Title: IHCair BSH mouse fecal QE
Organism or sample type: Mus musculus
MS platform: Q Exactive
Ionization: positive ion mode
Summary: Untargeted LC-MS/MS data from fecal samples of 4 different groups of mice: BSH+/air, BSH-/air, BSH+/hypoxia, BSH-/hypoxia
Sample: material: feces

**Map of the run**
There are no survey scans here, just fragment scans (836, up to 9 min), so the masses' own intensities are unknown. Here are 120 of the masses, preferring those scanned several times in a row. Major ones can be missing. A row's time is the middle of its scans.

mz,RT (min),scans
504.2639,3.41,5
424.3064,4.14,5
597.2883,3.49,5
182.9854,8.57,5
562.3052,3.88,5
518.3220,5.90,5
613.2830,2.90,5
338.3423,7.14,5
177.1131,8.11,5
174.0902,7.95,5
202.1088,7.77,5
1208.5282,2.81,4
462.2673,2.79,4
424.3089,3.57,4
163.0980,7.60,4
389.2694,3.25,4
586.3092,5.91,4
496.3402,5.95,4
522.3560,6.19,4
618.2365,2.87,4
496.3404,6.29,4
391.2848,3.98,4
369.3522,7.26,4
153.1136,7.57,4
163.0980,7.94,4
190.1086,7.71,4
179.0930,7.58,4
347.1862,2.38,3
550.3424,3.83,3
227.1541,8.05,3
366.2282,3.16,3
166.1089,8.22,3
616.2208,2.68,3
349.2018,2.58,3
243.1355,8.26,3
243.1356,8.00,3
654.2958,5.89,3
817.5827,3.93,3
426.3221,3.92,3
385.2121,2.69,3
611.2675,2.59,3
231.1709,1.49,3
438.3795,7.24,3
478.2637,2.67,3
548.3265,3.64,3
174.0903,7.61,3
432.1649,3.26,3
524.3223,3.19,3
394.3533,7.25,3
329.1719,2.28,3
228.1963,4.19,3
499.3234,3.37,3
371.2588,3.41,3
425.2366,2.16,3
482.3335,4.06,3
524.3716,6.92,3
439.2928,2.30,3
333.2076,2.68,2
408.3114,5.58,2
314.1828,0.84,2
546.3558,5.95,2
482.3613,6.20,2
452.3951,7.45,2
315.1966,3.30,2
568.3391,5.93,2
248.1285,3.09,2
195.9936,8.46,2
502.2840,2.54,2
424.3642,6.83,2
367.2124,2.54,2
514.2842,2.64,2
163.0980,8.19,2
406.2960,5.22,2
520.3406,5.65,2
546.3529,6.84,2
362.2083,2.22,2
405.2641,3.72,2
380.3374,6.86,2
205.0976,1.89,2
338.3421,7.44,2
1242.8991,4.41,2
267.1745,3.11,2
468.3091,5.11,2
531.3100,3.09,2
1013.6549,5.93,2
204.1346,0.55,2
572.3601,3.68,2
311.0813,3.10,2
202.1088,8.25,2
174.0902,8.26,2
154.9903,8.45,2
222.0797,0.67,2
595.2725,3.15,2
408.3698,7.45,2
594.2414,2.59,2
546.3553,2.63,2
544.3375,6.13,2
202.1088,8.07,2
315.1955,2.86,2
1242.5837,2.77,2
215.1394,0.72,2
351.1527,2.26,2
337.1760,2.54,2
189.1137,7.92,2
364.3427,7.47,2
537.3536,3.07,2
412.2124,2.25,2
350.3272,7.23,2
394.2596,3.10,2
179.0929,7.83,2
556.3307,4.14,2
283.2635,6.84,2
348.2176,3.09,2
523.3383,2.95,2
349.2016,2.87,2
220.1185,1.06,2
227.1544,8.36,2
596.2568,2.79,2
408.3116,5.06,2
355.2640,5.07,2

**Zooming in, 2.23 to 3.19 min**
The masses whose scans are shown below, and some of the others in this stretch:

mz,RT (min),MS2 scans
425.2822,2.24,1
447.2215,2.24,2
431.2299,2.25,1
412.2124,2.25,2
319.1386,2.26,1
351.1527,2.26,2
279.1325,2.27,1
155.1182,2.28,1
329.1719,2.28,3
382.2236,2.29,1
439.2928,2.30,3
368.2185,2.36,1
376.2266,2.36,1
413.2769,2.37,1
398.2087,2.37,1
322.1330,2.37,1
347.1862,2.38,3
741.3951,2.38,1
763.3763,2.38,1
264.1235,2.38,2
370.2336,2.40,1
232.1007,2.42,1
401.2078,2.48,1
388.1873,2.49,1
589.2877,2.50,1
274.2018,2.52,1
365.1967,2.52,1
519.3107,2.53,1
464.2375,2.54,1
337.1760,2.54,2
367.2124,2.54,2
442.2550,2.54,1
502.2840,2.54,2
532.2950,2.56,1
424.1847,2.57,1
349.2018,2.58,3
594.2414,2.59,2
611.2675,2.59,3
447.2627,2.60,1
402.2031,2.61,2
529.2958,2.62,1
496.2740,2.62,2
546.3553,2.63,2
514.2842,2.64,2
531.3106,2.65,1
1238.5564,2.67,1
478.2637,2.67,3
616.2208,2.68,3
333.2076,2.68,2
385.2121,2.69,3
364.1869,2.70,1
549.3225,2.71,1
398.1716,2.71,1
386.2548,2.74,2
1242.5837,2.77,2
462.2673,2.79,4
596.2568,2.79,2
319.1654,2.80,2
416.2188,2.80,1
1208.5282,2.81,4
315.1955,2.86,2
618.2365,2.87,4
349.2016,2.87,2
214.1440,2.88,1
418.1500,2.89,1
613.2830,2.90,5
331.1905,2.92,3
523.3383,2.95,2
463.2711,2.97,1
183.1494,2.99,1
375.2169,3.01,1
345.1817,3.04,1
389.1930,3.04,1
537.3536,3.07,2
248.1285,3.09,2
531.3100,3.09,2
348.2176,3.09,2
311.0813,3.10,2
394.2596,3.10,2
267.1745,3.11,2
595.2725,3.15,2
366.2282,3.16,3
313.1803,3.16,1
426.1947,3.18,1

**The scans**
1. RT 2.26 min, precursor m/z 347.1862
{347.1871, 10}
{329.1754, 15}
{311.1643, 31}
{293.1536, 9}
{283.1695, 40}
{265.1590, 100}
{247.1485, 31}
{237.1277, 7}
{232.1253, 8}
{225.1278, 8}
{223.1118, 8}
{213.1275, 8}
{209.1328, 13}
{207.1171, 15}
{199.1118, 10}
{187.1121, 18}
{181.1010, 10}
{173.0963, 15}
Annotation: Ion formula probably C20H27O5+.
Assigned peaks: 347.1871 = precursor; 329.1754 = C20H25O4+ loss of H2O; 311.1643 = C20H23O3+ loss of 2 H2O; 293.1536 = C20H21O2+ loss of 3 H2O; 283.1695 = C19H23O2+ loss of CH2O2 + H2O; 265.1590 = C19H21O+; 247.1485 = C19H19+; 237.1277 = C17H17O+; 225.1278 = C16H17O+ loss of C4H10O4; 213.1275 = C15H17O+ loss of C5H10O4; 209.1328 = C16H17+ loss of C4H10O5; 199.1118 = C14H15O+ loss of C6H12O4; 187.1121 = C13H15O+ loss of C7H12O4; 181.1010 = C14H13+ loss of C6H14O5; 173.0963 = C12H13O+ loss of C8H14O4

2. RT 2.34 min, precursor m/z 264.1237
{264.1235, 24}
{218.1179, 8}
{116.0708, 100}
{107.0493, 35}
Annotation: Likely formula C14H17NO4 ([M+H]+, ion C14H18NO4+). Likely class: Carboxylic acids and derivatives.
Ranked candidates for C14H17NO4 [M+H]+: O=C(O)C1CCCN1C(=O)CCc1ccc(O)cc1 (in silico), p=21%; none of these, p=79%
Assigned peaks: 264.1235 = precursor; 218.1179 = C13H16NO2+ loss of CH2O2; 116.0708 = C5H10NO2+ loss of C9H8O2; 107.0493 = C7H7O+ loss of C7H11NO3

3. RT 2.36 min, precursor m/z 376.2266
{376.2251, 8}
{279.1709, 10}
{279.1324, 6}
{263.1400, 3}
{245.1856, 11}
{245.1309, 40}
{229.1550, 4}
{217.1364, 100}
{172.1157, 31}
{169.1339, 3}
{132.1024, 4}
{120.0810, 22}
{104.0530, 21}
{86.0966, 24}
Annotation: Likely formula C17H33N3O4S ([M+H]+, ion C17H34N3O4S+). This scan alone may not settle the call.
Assigned peaks: 376.2251 = precursor; 279.1709 = C15H23N2O3+; 245.1856 = C12H25N2O3+ loss of C5H9NOS; 217.1364 = C10H21N2OS+ loss of C7H13NO3; 172.1157 = C9H18NS+; 132.1024 = C6H14NO2+; 120.0810 = C8H10N+; 104.0530 = C4H10NS+; 86.0966 = C5H12N+

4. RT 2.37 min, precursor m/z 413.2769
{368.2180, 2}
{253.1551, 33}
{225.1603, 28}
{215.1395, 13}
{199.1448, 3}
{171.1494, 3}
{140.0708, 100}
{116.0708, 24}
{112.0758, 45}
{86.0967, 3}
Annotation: Likely formula C20H36N4O5 ([M+H]+, ion C20H37N4O5+). This scan alone may not settle the call.
Assigned peaks: 253.1551 = C13H21N2O3+ loss of C7H16N2O2; 225.1603 = C12H21N2O2+ loss of C8H16N2O3; 215.1395 = C10H19N2O3+ loss of C10H18N2O2; 140.0708 = C7H10NO2+; 116.0708 = C5H10NO2+; 112.0758 = C6H10NO+

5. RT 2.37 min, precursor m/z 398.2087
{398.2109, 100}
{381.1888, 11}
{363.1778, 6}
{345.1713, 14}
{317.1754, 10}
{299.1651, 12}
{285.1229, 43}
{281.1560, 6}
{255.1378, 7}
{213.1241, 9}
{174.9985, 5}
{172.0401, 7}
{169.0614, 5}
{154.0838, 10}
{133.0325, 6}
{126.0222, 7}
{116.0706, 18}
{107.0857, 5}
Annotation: Appears at about the same time as scan 3, and the two masses fit one molecule, C17H33N3O4S, as [M+H]+ there and [M+Na]+ here. The ion is then C17H33N3NaO4S+.
Assigned peaks: 398.2109 = precursor; 317.1754 = C14H30NaO4S+ loss of C3H3N3; 299.1651 = C14H28NaO3S+ loss of C3H5N3O; 255.1378 = C9H23N2O4S+ loss of C8H10NNa; 213.1241 = C10H17N2O3+ loss of C7H16NNaOS; 169.0614 = C7H9N2O3+; 154.0838 = C6H13NNaO2+; 133.0325 = C5H9O2S+; 126.0222 = C2H8NO3S+; 116.0706 = C5H10NO2+; 107.0857 = C8H11+

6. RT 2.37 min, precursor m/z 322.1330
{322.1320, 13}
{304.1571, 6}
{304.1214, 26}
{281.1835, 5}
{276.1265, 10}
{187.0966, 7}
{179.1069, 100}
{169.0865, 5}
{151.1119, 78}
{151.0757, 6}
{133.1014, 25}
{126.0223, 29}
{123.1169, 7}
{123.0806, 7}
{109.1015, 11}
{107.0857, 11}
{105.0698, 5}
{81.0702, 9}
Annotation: Ion formula probably C13H24NO6S+.
Assigned peaks: 322.1320 = precursor; 304.1214 = C13H22NO5S+ loss of H2O; 276.1265 = C12H22NO4S+ loss of CH2O2; 187.0966 = C9H15O4+ loss of C4H9NO2S; 179.1069 = C11H15O2+; 169.0865 = C9H13O3+ loss of C4H11NO3S; 151.1119 = C10H15O+ loss of C3H9NO5S; 151.0757 = C9H11O2+; 133.1014 = C10H13+; 126.0223 = C2H8NO3S+ loss of C11H16O3; 123.1169 = C9H15+ loss of C4H9NO6S; 123.0806 = C8H11O+ loss of C5H13NO5S; 109.1015 = C8H13+; 107.0857 = C8H11+; 105.0698 = C8H9+; 81.0702 = C6H9+

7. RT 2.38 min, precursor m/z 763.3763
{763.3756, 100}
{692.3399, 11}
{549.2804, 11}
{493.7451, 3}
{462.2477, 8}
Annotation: Ion formula probably C36H52N8NaO9+.

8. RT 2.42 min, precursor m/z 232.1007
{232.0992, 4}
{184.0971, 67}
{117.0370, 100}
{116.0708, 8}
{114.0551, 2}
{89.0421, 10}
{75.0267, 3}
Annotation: Likely 1-(4-methylsulfanylbutanoyl)pyrrolidine-2-carboxylic acid, CSCCCC(=O)N1CCCC1C(=O)O (C10H17NO3S, [M+H]+).
Ranked candidates for C10H17NO3S [M+H]+: 1-(4-methylsulfanylbutanoyl)pyrrolidine-2-carboxylic acid, CSCCCC(=O)N1CCCC1C(=O)O, p=79%; none of these, p=21%
Assigned peaks: 232.0992 = precursor; 184.0971 = C9H14NO3+ loss of CH4S; 117.0370 = C5H9OS+ loss of C5H9NO2; 116.0708 = C5H10NO2+ loss of C5H8OS; 89.0421 = C4H9S+ loss of C6H9NO3

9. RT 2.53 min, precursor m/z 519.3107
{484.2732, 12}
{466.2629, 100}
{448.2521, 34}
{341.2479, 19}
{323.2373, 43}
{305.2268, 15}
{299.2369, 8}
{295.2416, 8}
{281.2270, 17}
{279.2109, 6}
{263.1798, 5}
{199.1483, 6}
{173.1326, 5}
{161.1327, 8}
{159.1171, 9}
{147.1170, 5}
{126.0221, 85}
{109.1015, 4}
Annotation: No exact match. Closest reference: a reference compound, CC(CCC(=O)O)C1CCC2C3C(O)CC4CC(NCCS(=O)(=O)O)CCC4(C)C3CCC12C ([M+NH4]+ 517.3306), shifted by +1.9793 (+O -CH2). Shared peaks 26, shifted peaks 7. Ion C25H47N2O7S+, neutral C25H43NO7S. Treat the relationship as a lead only.
Assigned peaks: 484.2732 = C25H42NO6S+ loss of H2O + NH3; 466.2629 = C25H40NO5S+ loss of 2 H2O + NH3; 448.2521 = C25H38NO4S+; 341.2479 = C23H33O2+; 199.1483 = C15H19+; 173.1326 = C13H17+; 161.1327 = C12H17+; 159.1171 = C12H15+; 147.1170 = C11H15+; 126.0221 = C2H8NO3S+; 109.1015 = C8H13+

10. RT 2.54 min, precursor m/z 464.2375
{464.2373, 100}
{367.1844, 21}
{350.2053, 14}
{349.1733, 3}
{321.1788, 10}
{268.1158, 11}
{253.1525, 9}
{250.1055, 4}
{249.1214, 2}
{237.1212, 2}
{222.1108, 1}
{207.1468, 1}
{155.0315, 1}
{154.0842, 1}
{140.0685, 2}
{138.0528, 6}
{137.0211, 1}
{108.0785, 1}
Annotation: Likely formula C21H35N3O7 ([M+Na]+, ion C21H35N3NaO7+). Likely class: Carboxylic acids and derivatives.
Ranked candidates for C21H35N3O7 [M+Na]+: CC(C)CC(NC(=O)CCCC(=O)O)C(=O)NC(C(=O)N1CCCC1C(=O)O)C(C)C (in silico), p=17%; COC(=O)CCC(=O)NC(CC(C)C)C(=O)NC(C(=O)N1CCCC1C(=O)O)C(C)C, p=4%; CCC(C)C(NC(=O)CCCC(=O)O)C(=O)NC(C(=O)N1CCCC1C(=O)O)C(C)C (in silico), p=3%; none of these, p=76%
Assigned peaks: 464.2373 = precursor; 367.1844 = C16H28N2NaO6+ loss of C5H7NO; 350.2053 = C16H29N3NaO4+ loss of C5H6O3; 349.1733 = C16H26N2NaO5+ loss of C5H9NO2; 321.1788 = C15H26N2NaO4+ loss of C6H9NO3; 268.1158 = C11H19NNaO5+ loss of C10H16N2O2; 253.1525 = C11H22N2NaO3+; 250.1055 = C11H17NNaO4+; 249.1214 = C11H18N2NaO3+; 237.1212 = C10H18N2NaO3+; 222.1108 = C10H17NNaO3+; 207.1468 = C10H20N2NaO+; 155.0315 = C5H8NaO4+; 140.0685 = C5H11NNaO2+; 138.0528 = C5H9NNaO2+; 137.0211 = C5H6NaO3+

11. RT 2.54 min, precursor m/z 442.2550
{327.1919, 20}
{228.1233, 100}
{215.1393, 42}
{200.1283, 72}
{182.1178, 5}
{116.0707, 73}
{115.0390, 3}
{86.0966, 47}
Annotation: Elutes with scan 10, and together they fit one molecule, C21H35N3O7, as [M+Na]+ there and [M+H]+ here. The ion is then C21H36N3O7+.
Ranked candidates for C21H35N3O7 [M+H]+: CC(C)CC(NC(=O)CCCC(=O)O)C(=O)NC(C(=O)N1CCCC1C(=O)O)C(C)C (in silico), p=7%; CCC(C)C(NC(=O)CCCC(=O)O)C(=O)NC(C(=O)N1CCCC1C(=O)O)C(C)C (in silico), p=4%; COC(=O)CCC(=O)NC(CC(C)C)C(=O)NC(C(=O)N1CCCC1C(=O)O)C(C)C, p=4%; none of these, p=85%
Assigned peaks: 327.1919 = C16H27N2O5+ loss of C5H9NO2; 228.1233 = C11H18NO4+; 215.1393 = C10H19N2O3+; 200.1283 = C10H18NO3+; 182.1178 = C10H16NO2+; 116.0707 = C5H10NO2+; 86.0966 = C5H12N+

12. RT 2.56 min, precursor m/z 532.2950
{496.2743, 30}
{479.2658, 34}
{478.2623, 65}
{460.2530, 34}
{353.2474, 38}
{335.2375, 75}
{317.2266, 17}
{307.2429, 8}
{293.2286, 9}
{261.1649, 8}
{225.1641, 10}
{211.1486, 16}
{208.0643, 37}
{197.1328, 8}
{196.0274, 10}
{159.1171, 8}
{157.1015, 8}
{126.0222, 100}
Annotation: Composition C26H46NO8S+; not identified further. Likely class: Steroids and steroid derivatives.
Assigned peaks: 496.2743 = C26H42NO6S+ loss of 2 H2O; 479.2658 = C23H43O8S+ loss of C3H3N; 478.2623 = C26H40NO5S+ loss of 3 H2O; 460.2530 = C26H38NO4S+; 353.2474 = C24H33O2+; 335.2375 = C24H31O+; 317.2266 = C24H29+; 307.2429 = C23H31+; 261.1649 = C20H21+; 225.1641 = C17H21+; 211.1486 = C16H19+; 208.0643 = C7H14NO4S+; 197.1328 = C15H17+; 196.0274 = C5H10NO5S+; 159.1171 = C12H15+; 157.1015 = C12H13+; 126.0222 = C2H8NO3S+

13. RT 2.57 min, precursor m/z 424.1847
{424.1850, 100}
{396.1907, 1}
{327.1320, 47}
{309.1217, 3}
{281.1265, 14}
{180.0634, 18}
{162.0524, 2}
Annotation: Likely formula C21H27N3O5 ([M+Na]+, ion C21H27N3NaO5+).
Ranked candidates for C21H27N3O5 [M+Na]+: CC(=O)N1CCCC1C(=O)NC(Cc1ccccc1)C(=O)N1CCCC1C(=O)O (in silico), p=21%; none of these, p=79%
Assigned peaks: 424.1850 = precursor; 327.1320 = C16H20N2NaO4+ loss of C5H7NO; 309.1217 = C16H18N2NaO3+ loss of C5H9NO2; 281.1265 = C15H18N2NaO2+ loss of C6H9NO3; 180.0634 = C7H11NNaO3+; 162.0524 = C7H9NNaO2+

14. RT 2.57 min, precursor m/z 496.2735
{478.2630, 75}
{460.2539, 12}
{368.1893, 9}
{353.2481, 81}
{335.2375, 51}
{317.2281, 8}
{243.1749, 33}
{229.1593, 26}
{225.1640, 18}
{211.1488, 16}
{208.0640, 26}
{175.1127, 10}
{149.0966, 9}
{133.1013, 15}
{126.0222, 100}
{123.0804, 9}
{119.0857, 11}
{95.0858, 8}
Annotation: Composition C26H42NO6S+; not identified further. Likely class: Steroids and steroid derivatives.
Assigned peaks: 478.2630 = C26H40NO5S+ loss of H2O; 460.2539 = C26H38NO4S+ loss of 2 H2O; 368.1893 = C19H30NO4S+ loss of C7H12O2; 353.2481 = C24H33O2+; 335.2375 = C24H31O+; 317.2281 = C24H29+; 243.1749 = C17H23O+; 229.1593 = C16H21O+; 225.1640 = C17H21+; 211.1488 = C16H19+; 208.0640 = C7H14NO4S+; 175.1127 = C12H15O+; 149.0966 = C10H13O+; 133.1013 = C10H13+; 126.0222 = C2H8NO3S+; 123.0804 = C8H11O+; 119.0857 = C9H11+; 95.0858 = C7H11+

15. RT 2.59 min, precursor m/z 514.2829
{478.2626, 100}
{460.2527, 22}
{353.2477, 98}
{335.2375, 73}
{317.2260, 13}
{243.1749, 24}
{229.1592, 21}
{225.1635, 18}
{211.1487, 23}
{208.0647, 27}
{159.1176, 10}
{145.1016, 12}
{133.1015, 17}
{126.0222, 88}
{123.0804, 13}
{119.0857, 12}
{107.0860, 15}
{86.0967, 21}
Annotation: [M+H]+ of C26H43NO7S; probably CC(CCC(=O)NCCS(=O)(=O)O)C1CCC2C3C(O)CC4CC(=O)CCC4(C)C3CC(O)C12C or a near isomer. Likely class: Steroids and steroid derivatives.
Assigned peaks: 478.2626 = C26H40NO5S+ loss of 2 H2O; 460.2527 = C26H38NO4S+ loss of 3 H2O; 353.2477 = C24H33O2+; 335.2375 = C24H31O+; 317.2260 = C24H29+; 243.1749 = C17H23O+; 229.1592 = C16H21O+; 225.1635 = C17H21+; 211.1487 = C16H19+; 208.0647 = C7H14NO4S+; 159.1176 = C12H15+; 145.1016 = C11H13+; 133.1015 = C10H13+; 126.0222 = C2H8NO3S+; 123.0804 = C8H11O+; 119.0857 = C9H11+; 107.0860 = C8H11+; 86.0967 = C5H12N+

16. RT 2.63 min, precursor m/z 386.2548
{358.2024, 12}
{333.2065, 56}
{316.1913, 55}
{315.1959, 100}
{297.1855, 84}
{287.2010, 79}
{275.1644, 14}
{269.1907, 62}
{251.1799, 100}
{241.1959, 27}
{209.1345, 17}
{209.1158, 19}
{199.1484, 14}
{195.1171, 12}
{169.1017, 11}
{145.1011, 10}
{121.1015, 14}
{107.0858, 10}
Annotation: Level 4: C20H35NO6 | [M+H]+.
Assigned peaks: 333.2065 = C20H29O4+ loss of 2 H2O + NH3; 316.1913 = C19H26NO3+; 315.1959 = C20H27O3+; 297.1855 = C20H25O2+; 287.2010 = C19H27O2+; 275.1644 = C17H23O3+; 269.1907 = C19H25O+; 251.1799 = C19H23+; 241.1959 = C18H25+; 199.1484 = C15H19+; 195.1171 = C15H15+; 169.1017 = C13H13+; 145.1011 = C11H13+; 121.1015 = C9H13+; 107.0858 = C8H11+

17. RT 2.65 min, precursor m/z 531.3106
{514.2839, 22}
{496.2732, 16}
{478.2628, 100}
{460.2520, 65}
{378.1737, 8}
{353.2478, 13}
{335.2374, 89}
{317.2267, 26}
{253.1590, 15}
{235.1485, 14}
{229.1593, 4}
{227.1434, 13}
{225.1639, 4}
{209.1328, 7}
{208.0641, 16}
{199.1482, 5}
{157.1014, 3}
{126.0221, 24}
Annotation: Comes out with scan 15, and the two masses fit one molecule, C26H43NO7S, as [M+H]+ there and [M+NH4]+ here. The ion is then C26H47N2O7S+.
Assigned peaks: 514.2839 = C26H44NO7S+ loss of NH3; 496.2732 = C26H42NO6S+ loss of H2O + NH3; 478.2628 = C26H40NO5S+ loss of 2 H2O + NH3; 460.2520 = C26H38NO4S+; 227.1434 = C16H19O+; 208.0641 = C7H14NO4S+; 199.1482 = C15H19+; 126.0221 = C2H8NO3S+

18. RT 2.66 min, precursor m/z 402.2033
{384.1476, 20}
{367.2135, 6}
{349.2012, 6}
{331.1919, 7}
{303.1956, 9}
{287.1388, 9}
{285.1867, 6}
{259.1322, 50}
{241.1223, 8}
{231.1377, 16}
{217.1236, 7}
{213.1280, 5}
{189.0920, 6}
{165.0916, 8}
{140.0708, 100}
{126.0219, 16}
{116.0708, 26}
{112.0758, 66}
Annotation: Elutes with scan 13, and together they fit one molecule, C21H27N3O5, as [M+Na]+ there and [M+H]+ here. That would make the ion C21H28N3O5+.
Ranked candidates for C21H27N3O5 [M+H]+: CC(=O)N1CCCC1C(=O)NC(Cc1ccccc1)C(=O)N1CCCC1C(=O)O (in silico), p=22%; none of these, p=78%
Assigned peaks: 331.1919 = C20H27O4+ loss of CHN3O; 303.1956 = C19H27O3+ loss of C2HN3O2; 287.1388 = C16H19N2O3+ loss of C5H9NO2; 241.1223 = C16H17O2+ loss of C5H11N3O3; 231.1377 = C15H19O2+ loss of C6H9N3O3; 217.1236 = C14H17O2+ loss of C7H11N3O3; 213.1280 = C15H17O+ loss of C6H11N3O4; 189.0920 = C12H13O2+; 165.0916 = C10H13O2+; 140.0708 = C7H10NO2+; 116.0708 = C5H10NO2+; 112.0758 = C6H10NO+

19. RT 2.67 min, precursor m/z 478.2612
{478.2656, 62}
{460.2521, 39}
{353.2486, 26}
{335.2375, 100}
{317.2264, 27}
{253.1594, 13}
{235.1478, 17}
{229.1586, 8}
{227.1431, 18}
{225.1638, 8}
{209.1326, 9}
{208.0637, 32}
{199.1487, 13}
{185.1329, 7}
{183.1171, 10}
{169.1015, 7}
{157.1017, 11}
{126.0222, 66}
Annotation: Elutes with scan 15, and together they fit one molecule, C26H43NO7S, as [M+H]+ there and [M+H-2H2O]+ here. So this ion is probably C26H40NO5S+.
Assigned peaks: 478.2656 = precursor; 460.2521 = C26H38NO4S+ loss of H2O; 353.2486 = C24H33O2+ loss of C2H7NO3S; 335.2375 = C24H31O+; 317.2264 = C24H29+; 253.1594 = C18H21O+; 235.1478 = C18H19+; 229.1586 = C16H21O+; 227.1431 = C16H19O+; 225.1638 = C17H21+; 209.1326 = C16H17+; 208.0637 = C7H14NO4S+; 199.1487 = C15H19+; 185.1329 = C14H17+; 183.1171 = C14H15+; 169.1015 = C13H13+; 157.1017 = C12H13+; 126.0222 = C2H8NO3S+

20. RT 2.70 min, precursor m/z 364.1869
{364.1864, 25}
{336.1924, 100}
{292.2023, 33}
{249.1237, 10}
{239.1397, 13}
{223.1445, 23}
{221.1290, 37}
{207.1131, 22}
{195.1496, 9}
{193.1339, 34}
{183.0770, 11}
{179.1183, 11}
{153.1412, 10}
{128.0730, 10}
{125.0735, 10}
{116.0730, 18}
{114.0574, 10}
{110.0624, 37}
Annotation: Composition C18H26N3O5+; not identified further.
Assigned peaks: 364.1864 = precursor; 336.1924 = C17H26N3O4+ loss of CO; 292.2023 = C16H26N3O2+ loss of C2O3; 249.1237 = C13H17N2O3+ loss of C5H9NO2; 239.1397 = C12H19N2O3+ loss of C6H7NO2; 223.1445 = C12H19N2O2+ loss of C6H7NO3; 221.1290 = C12H17N2O2+ loss of C6H9NO3; 207.1131 = C11H15N2O2+ loss of C7H11NO3; 195.1496 = C11H19N2O+ loss of C7H7NO4; 193.1339 = C11H17N2O+ loss of C7H9NO4; 183.0770 = C8H11N2O3+ loss of C10H15NO2; 179.1183 = C10H15N2O+ loss of C8H11NO4

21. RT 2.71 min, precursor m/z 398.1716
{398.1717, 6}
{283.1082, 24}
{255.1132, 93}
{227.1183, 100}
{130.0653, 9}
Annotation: Likely formula C21H23N3O5 ([M+H]+, ion C21H24N3O5+). Likely class: Carboxylic acids and derivatives.
Assigned peaks: 398.1717 = precursor; 283.1082 = C16H15N2O3+ loss of C5H9NO2; 255.1132 = C15H15N2O2+ loss of C6H9NO3; 227.1183 = C14H15N2O+ loss of C7H9NO4; 130.0653 = C9H8N+

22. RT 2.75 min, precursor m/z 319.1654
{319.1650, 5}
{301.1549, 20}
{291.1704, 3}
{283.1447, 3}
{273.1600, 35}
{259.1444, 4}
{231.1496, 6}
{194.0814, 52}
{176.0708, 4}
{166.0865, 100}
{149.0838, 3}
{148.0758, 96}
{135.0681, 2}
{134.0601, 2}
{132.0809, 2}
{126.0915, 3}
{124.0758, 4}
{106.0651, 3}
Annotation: Likely formula C17H22N2O4 ([M+H]+, ion C17H23N2O4+).
Assigned peaks: 319.1650 = precursor; 301.1549 = C17H21N2O3+ loss of H2O; 273.1600 = C16H21N2O2+ loss of CH2O2; 259.1444 = C15H19N2O2+ loss of C2H4O2; 231.1496 = C14H19N2O+ loss of C3H4O3; 194.0814 = C10H12NO3+ loss of C7H11NO; 176.0708 = C10H10NO2+ loss of C7H13NO2; 166.0865 = C9H12NO2+ loss of C8H11NO2; 148.0758 = C9H10NO+ loss of C8H13NO3; 124.0758 = C7H10NO+ loss of C10H13NO3

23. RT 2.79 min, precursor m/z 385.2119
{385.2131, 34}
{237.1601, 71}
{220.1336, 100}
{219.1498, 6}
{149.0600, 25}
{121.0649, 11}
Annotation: Composition C22H29N2O4+; not identified further.
Assigned peaks: 385.2131 = precursor; 237.1601 = C13H21N2O2+ loss of C9H8O2; 220.1336 = C13H18NO2+ loss of C9H11NO2; 219.1498 = C13H19N2O+ loss of C9H10O3; 149.0600 = C9H9O2+; 121.0649 = C8H9O+

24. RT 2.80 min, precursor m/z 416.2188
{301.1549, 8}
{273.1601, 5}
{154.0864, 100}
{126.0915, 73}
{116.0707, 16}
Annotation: Likely formula C22H29N3O5 ([M+H]+, ion C22H30N3O5+).
Assigned peaks: 301.1549 = C17H21N2O3+ loss of C5H9NO2; 273.1601 = C16H21N2O2+ loss of C6H9NO3; 154.0864 = C8H12NO2+; 126.0915 = C7H12NO+; 116.0707 = C5H10NO2+

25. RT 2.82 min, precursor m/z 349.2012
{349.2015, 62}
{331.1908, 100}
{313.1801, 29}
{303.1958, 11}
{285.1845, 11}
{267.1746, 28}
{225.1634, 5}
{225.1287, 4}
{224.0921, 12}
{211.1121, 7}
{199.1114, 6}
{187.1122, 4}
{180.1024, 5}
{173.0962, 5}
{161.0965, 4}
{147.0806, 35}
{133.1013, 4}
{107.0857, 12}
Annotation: Likely formula C20H28O5 ([M+H]+, ion C20H29O5+).
Assigned peaks: 349.2015 = precursor; 331.1908 = C20H27O4+ loss of H2O; 313.1801 = C20H25O3+ loss of 2 H2O; 303.1958 = C19H27O3+ loss of CH2O2; 285.1845 = C19H25O2+ loss of CH2O2 + H2O; 267.1746 = C19H23O+; 225.1634 = C17H21+ loss of C3H8O5; 199.1114 = C14H15O+ loss of C6H14O4; 173.0962 = C12H13O+ loss of C8H16O4; 147.0806 = C10H11O+; 133.1013 = C10H13+; 107.0857 = C8H11+

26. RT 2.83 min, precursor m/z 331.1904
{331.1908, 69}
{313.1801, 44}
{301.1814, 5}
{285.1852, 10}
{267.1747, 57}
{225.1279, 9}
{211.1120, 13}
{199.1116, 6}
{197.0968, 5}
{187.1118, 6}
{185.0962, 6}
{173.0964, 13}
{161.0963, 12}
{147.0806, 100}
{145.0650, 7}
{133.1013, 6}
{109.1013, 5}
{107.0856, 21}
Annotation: Composition C20H27O4+; not identified further.
Assigned peaks: 331.1908 = precursor; 313.1801 = C20H25O3+ loss of H2O; 301.1814 = C19H25O3+ loss of CH2O; 285.1852 = C19H25O2+ loss of CH2O2; 267.1747 = C19H23O+ loss of CH2O2 + H2O; 225.1279 = C16H17O+ loss of C4H10O3; 211.1120 = C15H15O+ loss of C5H12O3; 199.1116 = C14H15O+ loss of C6H12O3; 197.0968 = C14H13O+ loss of C6H14O3; 187.1118 = C13H15O+ loss of C7H12O3; 185.0962 = C13H13O+ loss of C7H14O3; 173.0964 = C12H13O+ loss of C8H14O3; 161.0963 = C11H13O+ loss of C9H14O3; 147.0806 = C10H11O+ loss of C10H16O3; 145.0650 = C10H9O+ loss of C10H18O3; 133.1013 = C10H13+ loss of C10H14O4; 109.1013 = C8H13+; 107.0856 = C8H11+

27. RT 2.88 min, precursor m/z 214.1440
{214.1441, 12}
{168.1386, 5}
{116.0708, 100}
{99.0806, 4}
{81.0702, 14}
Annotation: Likely formula C11H19NO3 ([M+H]+, ion C11H20NO3+). Likely class: Carboxylic acids and derivatives.
Ranked candidates for C11H19NO3 [M+H]+: 1-(4-methylpentanoyl)pyrrolidine-2-carboxylic acid, CC(C)CCC(=O)N1CCCC1C(=O)O (in silico), p=10%; 1-hexanoylpyrrolidine-2-carboxylic acid, CCCCCC(=O)N1CCCC1C(=O)O, p=4%; none of these, p=86%
Assigned peaks: 214.1441 = precursor; 168.1386 = C10H18NO+ loss of CH2O2; 116.0708 = C5H10NO2+ loss of C6H10O; 99.0806 = C6H11O+ loss of C5H9NO2; 81.0702 = C6H9+ loss of C5H11NO3

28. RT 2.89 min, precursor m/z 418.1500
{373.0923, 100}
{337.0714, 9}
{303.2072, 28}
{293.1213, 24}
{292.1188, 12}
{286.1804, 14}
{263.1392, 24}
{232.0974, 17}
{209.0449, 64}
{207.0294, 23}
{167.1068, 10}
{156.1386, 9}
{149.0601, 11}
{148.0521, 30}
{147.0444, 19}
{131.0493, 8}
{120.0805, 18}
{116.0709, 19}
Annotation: Ion formula probably C21H24NO8+.
Assigned peaks: 373.0923 = C19H17O8+ loss of C2H7N; 337.0714 = C19H13O6+; 292.1188 = C15H18NO5+ loss of C6H6O3; 286.1804 = C18H24NO2+ loss of C3O6; 232.0974 = C13H14NO3+ loss of C8H10O5; 209.0449 = C10H9O5+; 207.0294 = C10H7O5+; 167.1068 = C10H15O2+; 156.1386 = C9H18NO+; 149.0601 = C9H9O2+; 148.0521 = C9H8O2+•; 147.0444 = C9H7O2+; 131.0493 = C9H7O+; 120.0805 = C8H10N+; 116.0709 = C5H10NO2+

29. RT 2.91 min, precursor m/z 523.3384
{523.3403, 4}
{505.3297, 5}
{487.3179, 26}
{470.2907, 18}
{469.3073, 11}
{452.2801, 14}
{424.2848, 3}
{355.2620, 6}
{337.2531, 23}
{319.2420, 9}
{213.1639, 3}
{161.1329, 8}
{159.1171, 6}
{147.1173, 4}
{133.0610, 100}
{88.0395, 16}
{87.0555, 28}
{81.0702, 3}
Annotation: Likely formula C28H46N2O7 ([M+H]+, ion C28H47N2O7+). Likely class: Steroids and steroid derivatives.
Assigned peaks: 523.3403 = precursor; 505.3297 = C28H45N2O6+ loss of H2O; 487.3179 = C28H43N2O5+ loss of 2 H2O; 470.2907 = C28H40NO5+ loss of 2 H2O + NH3; 469.3073 = C28H41N2O4+ loss of 3 H2O; 452.2801 = C28H38NO4+; 355.2620 = C24H35O2+ loss of C4H12N2O5; 161.1329 = C12H17+; 159.1171 = C12H15+; 147.1173 = C11H15+; 133.0610 = C4H9N2O3+; 88.0395 = C3H6NO2+; 87.0555 = C3H7N2O+

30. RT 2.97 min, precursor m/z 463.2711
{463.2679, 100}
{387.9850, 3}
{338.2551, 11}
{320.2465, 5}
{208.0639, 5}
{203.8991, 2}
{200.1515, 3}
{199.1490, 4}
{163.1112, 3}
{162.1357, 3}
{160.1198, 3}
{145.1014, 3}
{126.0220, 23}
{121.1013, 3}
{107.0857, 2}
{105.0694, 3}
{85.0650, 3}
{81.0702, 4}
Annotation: Fragments with one fitting formula: 145.1014 C11H13+, 121.1013 C9H13+, 107.0857 C8H11+, 105.0694 C8H9+, 85.0650 C5H9O+, 81.0702 C6H9+. No formula scored well. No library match.

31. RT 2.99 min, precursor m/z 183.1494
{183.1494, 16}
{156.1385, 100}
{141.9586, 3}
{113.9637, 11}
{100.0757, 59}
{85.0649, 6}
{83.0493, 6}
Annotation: Likely formula C10H18N2O ([M+H]+, ion C10H19N2O+).
Assigned peaks: 183.1494 = precursor; 156.1385 = C9H18NO+ loss of HCN; 100.0757 = C5H10NO+ loss of C5H9N; 85.0649 = C5H9O+ loss of C5H10N2; 83.0493 = C5H7O+ loss of C5H12N2

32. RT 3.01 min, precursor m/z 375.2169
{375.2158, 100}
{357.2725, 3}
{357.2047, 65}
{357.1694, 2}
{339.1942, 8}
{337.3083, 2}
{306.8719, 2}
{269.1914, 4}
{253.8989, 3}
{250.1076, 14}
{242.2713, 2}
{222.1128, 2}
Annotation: Ion formula probably C22H31O5+. The call may need more than this one scan.

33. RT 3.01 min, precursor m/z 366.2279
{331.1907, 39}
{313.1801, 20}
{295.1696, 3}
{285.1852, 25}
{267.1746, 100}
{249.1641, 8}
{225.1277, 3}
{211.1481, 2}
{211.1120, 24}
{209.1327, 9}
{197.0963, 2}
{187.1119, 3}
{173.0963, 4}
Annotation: Likely formula C20H28O5 ([M+NH4]+, ion C20H32NO5+). Likely class: Prenol lipids.
Assigned peaks: 331.1907 = C20H27O4+ loss of H2O + NH3; 313.1801 = C20H25O3+ loss of 2 H2O + NH3; 285.1852 = C19H25O2+; 267.1746 = C19H23O+; 249.1641 = C19H21+; 173.0963 = C12H13O+ loss of C8H19NO4

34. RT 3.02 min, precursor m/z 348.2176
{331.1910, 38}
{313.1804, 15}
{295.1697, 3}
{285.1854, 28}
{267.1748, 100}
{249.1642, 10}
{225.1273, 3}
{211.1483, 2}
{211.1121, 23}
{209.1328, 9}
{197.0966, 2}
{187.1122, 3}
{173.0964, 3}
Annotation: Likely formula C20H26O4 ([M+NH4]+, ion C20H30NO4+).
Ranked candidates for C20H26O4 [M+NH4]+: C=C(CO)c1ccc2c(c1)C(O)CC1C(C)(C(=O)O)CCCC21C, p=7%; 15-Hydroxy-7-oxodehydroabietic acid, CC(C)(O)c1ccc2c(c1)C(=O)CC1C(C)(C(=O)O)CCCC21C, p=3%; none of these, p=90%
Assigned peaks: 331.1910 = C20H27O4+ loss of NH3; 313.1804 = C20H25O3+ loss of H2O + NH3; 285.1854 = C19H25O2+ loss of CH5NO2; 267.1748 = C19H23O+; 249.1642 = C19H21+

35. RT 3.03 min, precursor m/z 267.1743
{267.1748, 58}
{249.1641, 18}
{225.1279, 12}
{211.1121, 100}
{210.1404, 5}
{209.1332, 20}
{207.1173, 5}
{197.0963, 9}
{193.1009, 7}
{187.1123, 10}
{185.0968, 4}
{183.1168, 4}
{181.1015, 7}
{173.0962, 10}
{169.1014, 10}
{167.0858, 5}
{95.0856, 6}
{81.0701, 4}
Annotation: Composition C19H23O+; not identified further.
Assigned peaks: 267.1748 = precursor; 249.1641 = C19H21+ loss of H2O; 225.1279 = C16H17O+ loss of C3H6; 211.1121 = C15H15O+ loss of C4H8; 209.1332 = C16H17+ loss of C3H6O; 207.1173 = C16H15+ loss of C3H8O; 197.0963 = C14H13O+ loss of C5H10; 193.1009 = C15H13+ loss of C4H10O; 187.1123 = C13H15O+ loss of C6H8; 181.1015 = C14H13+ loss of C5H10O; 173.0962 = C12H13O+ loss of C7H10; 169.1014 = C13H13+ loss of C6H10O; 167.0858 = C13H11+ loss of C6H12O; 95.0856 = C7H11+ loss of C12H12O; 81.0701 = C6H9+ loss of C13H14O

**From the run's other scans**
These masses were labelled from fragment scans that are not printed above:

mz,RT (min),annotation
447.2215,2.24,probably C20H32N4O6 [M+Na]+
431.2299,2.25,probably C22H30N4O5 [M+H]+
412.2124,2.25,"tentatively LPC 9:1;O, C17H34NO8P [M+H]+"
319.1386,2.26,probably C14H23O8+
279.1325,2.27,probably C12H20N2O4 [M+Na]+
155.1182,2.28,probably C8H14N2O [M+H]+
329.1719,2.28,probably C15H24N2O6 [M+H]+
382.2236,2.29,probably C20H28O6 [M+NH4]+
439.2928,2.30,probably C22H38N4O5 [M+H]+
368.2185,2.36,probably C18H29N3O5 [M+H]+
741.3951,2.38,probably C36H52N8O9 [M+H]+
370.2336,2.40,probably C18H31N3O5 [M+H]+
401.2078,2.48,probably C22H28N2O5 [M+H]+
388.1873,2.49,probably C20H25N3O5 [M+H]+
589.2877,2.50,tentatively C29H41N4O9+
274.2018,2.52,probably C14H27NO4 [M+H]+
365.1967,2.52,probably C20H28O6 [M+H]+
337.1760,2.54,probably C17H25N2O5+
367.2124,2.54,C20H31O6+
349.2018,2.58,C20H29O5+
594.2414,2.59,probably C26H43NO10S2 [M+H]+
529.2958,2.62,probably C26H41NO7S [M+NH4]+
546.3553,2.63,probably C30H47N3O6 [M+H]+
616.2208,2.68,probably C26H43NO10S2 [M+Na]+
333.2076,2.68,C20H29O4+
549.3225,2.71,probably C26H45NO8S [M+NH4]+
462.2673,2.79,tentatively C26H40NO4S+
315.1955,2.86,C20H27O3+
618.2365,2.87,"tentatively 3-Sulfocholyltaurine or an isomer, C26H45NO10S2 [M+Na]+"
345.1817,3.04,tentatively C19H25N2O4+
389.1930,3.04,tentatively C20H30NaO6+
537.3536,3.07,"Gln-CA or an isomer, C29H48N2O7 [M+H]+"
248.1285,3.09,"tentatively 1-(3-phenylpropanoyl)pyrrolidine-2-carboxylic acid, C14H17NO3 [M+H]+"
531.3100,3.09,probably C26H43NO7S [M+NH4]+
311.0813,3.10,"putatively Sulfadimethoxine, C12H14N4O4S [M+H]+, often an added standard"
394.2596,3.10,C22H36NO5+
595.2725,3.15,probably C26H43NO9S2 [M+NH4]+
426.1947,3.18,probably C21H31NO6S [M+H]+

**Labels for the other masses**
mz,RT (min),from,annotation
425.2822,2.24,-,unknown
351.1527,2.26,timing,probably [M+Na]+ of the molecule that gives 329.1719 (C15H24N2O6)
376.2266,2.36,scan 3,probably C17H33N3O4S [M+H]+
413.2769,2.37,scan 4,probably C20H36N4O5 [M+H]+
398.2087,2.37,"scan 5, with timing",probably [M+Na]+ of the molecule that gives 376.2266 (C17H33N3O4S)
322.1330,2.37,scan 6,tentatively C13H24NO6S+
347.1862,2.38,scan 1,tentatively C20H27O5+
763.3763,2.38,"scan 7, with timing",probably [M+Na]+ of the molecule that gives 741.3951 (C36H52N8O9)
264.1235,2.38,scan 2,probably C14H17NO4 [M+H]+
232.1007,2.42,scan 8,"likely 1-(4-methylsulfanylbutanoyl)pyrrolidine-2-carboxylic acid, C10H17NO3S [M+H]+"
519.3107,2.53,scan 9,probably C25H43NO7S [M+NH4]+
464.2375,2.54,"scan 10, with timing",probably [M+Na]+ of the molecule that gives 442.2550 (C21H35N3O7)
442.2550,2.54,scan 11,probably C21H35N3O7 [M+H]+
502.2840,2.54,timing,probably [M+H]+ of the molecule that gives 519.3107 (C25H43NO7S)
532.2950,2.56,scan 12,C26H46NO8S+
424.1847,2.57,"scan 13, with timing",probably [M+Na]+ of the molecule that gives 402.2031 (C21H27N3O5)
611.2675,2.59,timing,probably [M+NH4]+ of the molecule that gives 594.2414 (C26H43NO10S2)
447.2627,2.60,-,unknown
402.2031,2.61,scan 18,probably C21H27N3O5 [M+H]+
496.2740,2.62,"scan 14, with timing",probably [M+H-H2O]+ of the molecule that gives 514.2842 (C26H43NO7S)
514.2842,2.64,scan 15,"likely CC(CCC(=O)NCCS(=O)(=O)O)C1CCC2C3C(O)CC4CC(=O)CCC4(C)C3CC(O)C12C or an isomer, C26H43NO7S [M+H]+"
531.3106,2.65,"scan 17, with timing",probably [M+NH4]+ of the molecule that gives 514.2842 (C26H43NO7S)
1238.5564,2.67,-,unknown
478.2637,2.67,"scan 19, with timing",probably [M+H-2H2O]+ of the molecule that gives 514.2842 (C26H43NO7S)
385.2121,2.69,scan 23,C22H29N2O4+
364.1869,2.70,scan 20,C18H26N3O5+
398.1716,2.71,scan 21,probably C21H23N3O5 [M+H]+
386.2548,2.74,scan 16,probably C20H35NO6 [M+H]+
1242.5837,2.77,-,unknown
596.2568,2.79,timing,probably [M+H]+ of the molecule that gives 618.2365 (tentatively 3-Sulfocholyltaurine or an isomer)
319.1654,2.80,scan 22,probably C17H22N2O4 [M+H]+
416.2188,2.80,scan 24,probably C22H29N3O5 [M+H]+
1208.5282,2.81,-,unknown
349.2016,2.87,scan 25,probably C20H28O5 [M+H]+
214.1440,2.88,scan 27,probably C11H19NO3 [M+H]+
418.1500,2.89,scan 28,tentatively C21H24NO8+
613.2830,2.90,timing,probably [M+NH4]+ of the molecule that gives 618.2365 (tentatively 3-Sulfocholyltaurine or an isomer)
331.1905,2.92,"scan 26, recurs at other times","C20H27O4+ (perhaps background, or a peak's tail)"
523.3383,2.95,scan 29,probably C28H46N2O7 [M+H]+
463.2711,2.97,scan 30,unknown
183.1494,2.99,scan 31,probably C10H18N2O [M+H]+
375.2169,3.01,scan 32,tentatively C22H31O5+
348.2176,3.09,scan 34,probably C20H26O4 [M+NH4]+
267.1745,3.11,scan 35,C19H23O+
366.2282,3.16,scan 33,probably C20H28O5 [M+NH4]+
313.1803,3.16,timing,probably [M+H-2H2O]+ of the molecule that gives 366.2282 (C20H28O5)

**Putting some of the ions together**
- At 2.28 min, 2 masses probably come from one molecule, C15H24N2O6: 329.1719 [M+H]+ and 351.1527 [M+Na]+.
- At 2.36 min, 2 masses probably come from one molecule, C17H33N3O4S: 376.2266 [M+H]+ and 398.2087 [M+Na]+.
- At 2.38 min, 2 masses probably come from one molecule, C36H52N8O9: 741.3951 [M+H]+ and 763.3763 [M+Na]+.
- At 2.53 min, 2 masses probably come from one molecule, C25H43NO7S: 519.3107 [M+NH4]+ and 502.2840 [M+H]+.
- At 2.54 min, 2 masses probably come from one molecule, C21H35N3O7: 442.2550 [M+H]+ and 464.2375 [M+Na]+.
- At 2.59 min, 2 masses probably come from one molecule, C26H43NO10S2: 594.2414 [M+H]+ and 611.2675 [M+NH4]+.
- At 2.61 min, 2 masses probably come from one molecule, C21H27N3O5: 402.2031 [M+H]+ and 424.1847 [M+Na]+.
- At 2.64 min, 4 masses probably come from one molecule, likely CC(CCC(=O)NCCS(=O)(=O)O)C1CCC2C3C(O)CC4CC(=O)CCC4(C)C3CC(O)C12C or an isomer (C26H43NO7S): 514.2842 [M+H]+, 531.3106 [M+NH4]+, 496.2740 [M+H-H2O]+ and 478.2637 [M+H-2H2O]+.
- At 2.87 min, 3 masses probably come from one molecule, tentatively 3-Sulfocholyltaurine or an isomer (C26H45NO10S2): 618.2365 [M+Na]+, 596.2568 [M+H]+ and 613.2830 [M+NH4]+.
- At 3.16 min, 2 masses probably come from one molecule, C20H28O5: 366.2282 [M+NH4]+ and 313.1803 [M+H-2H2O]+.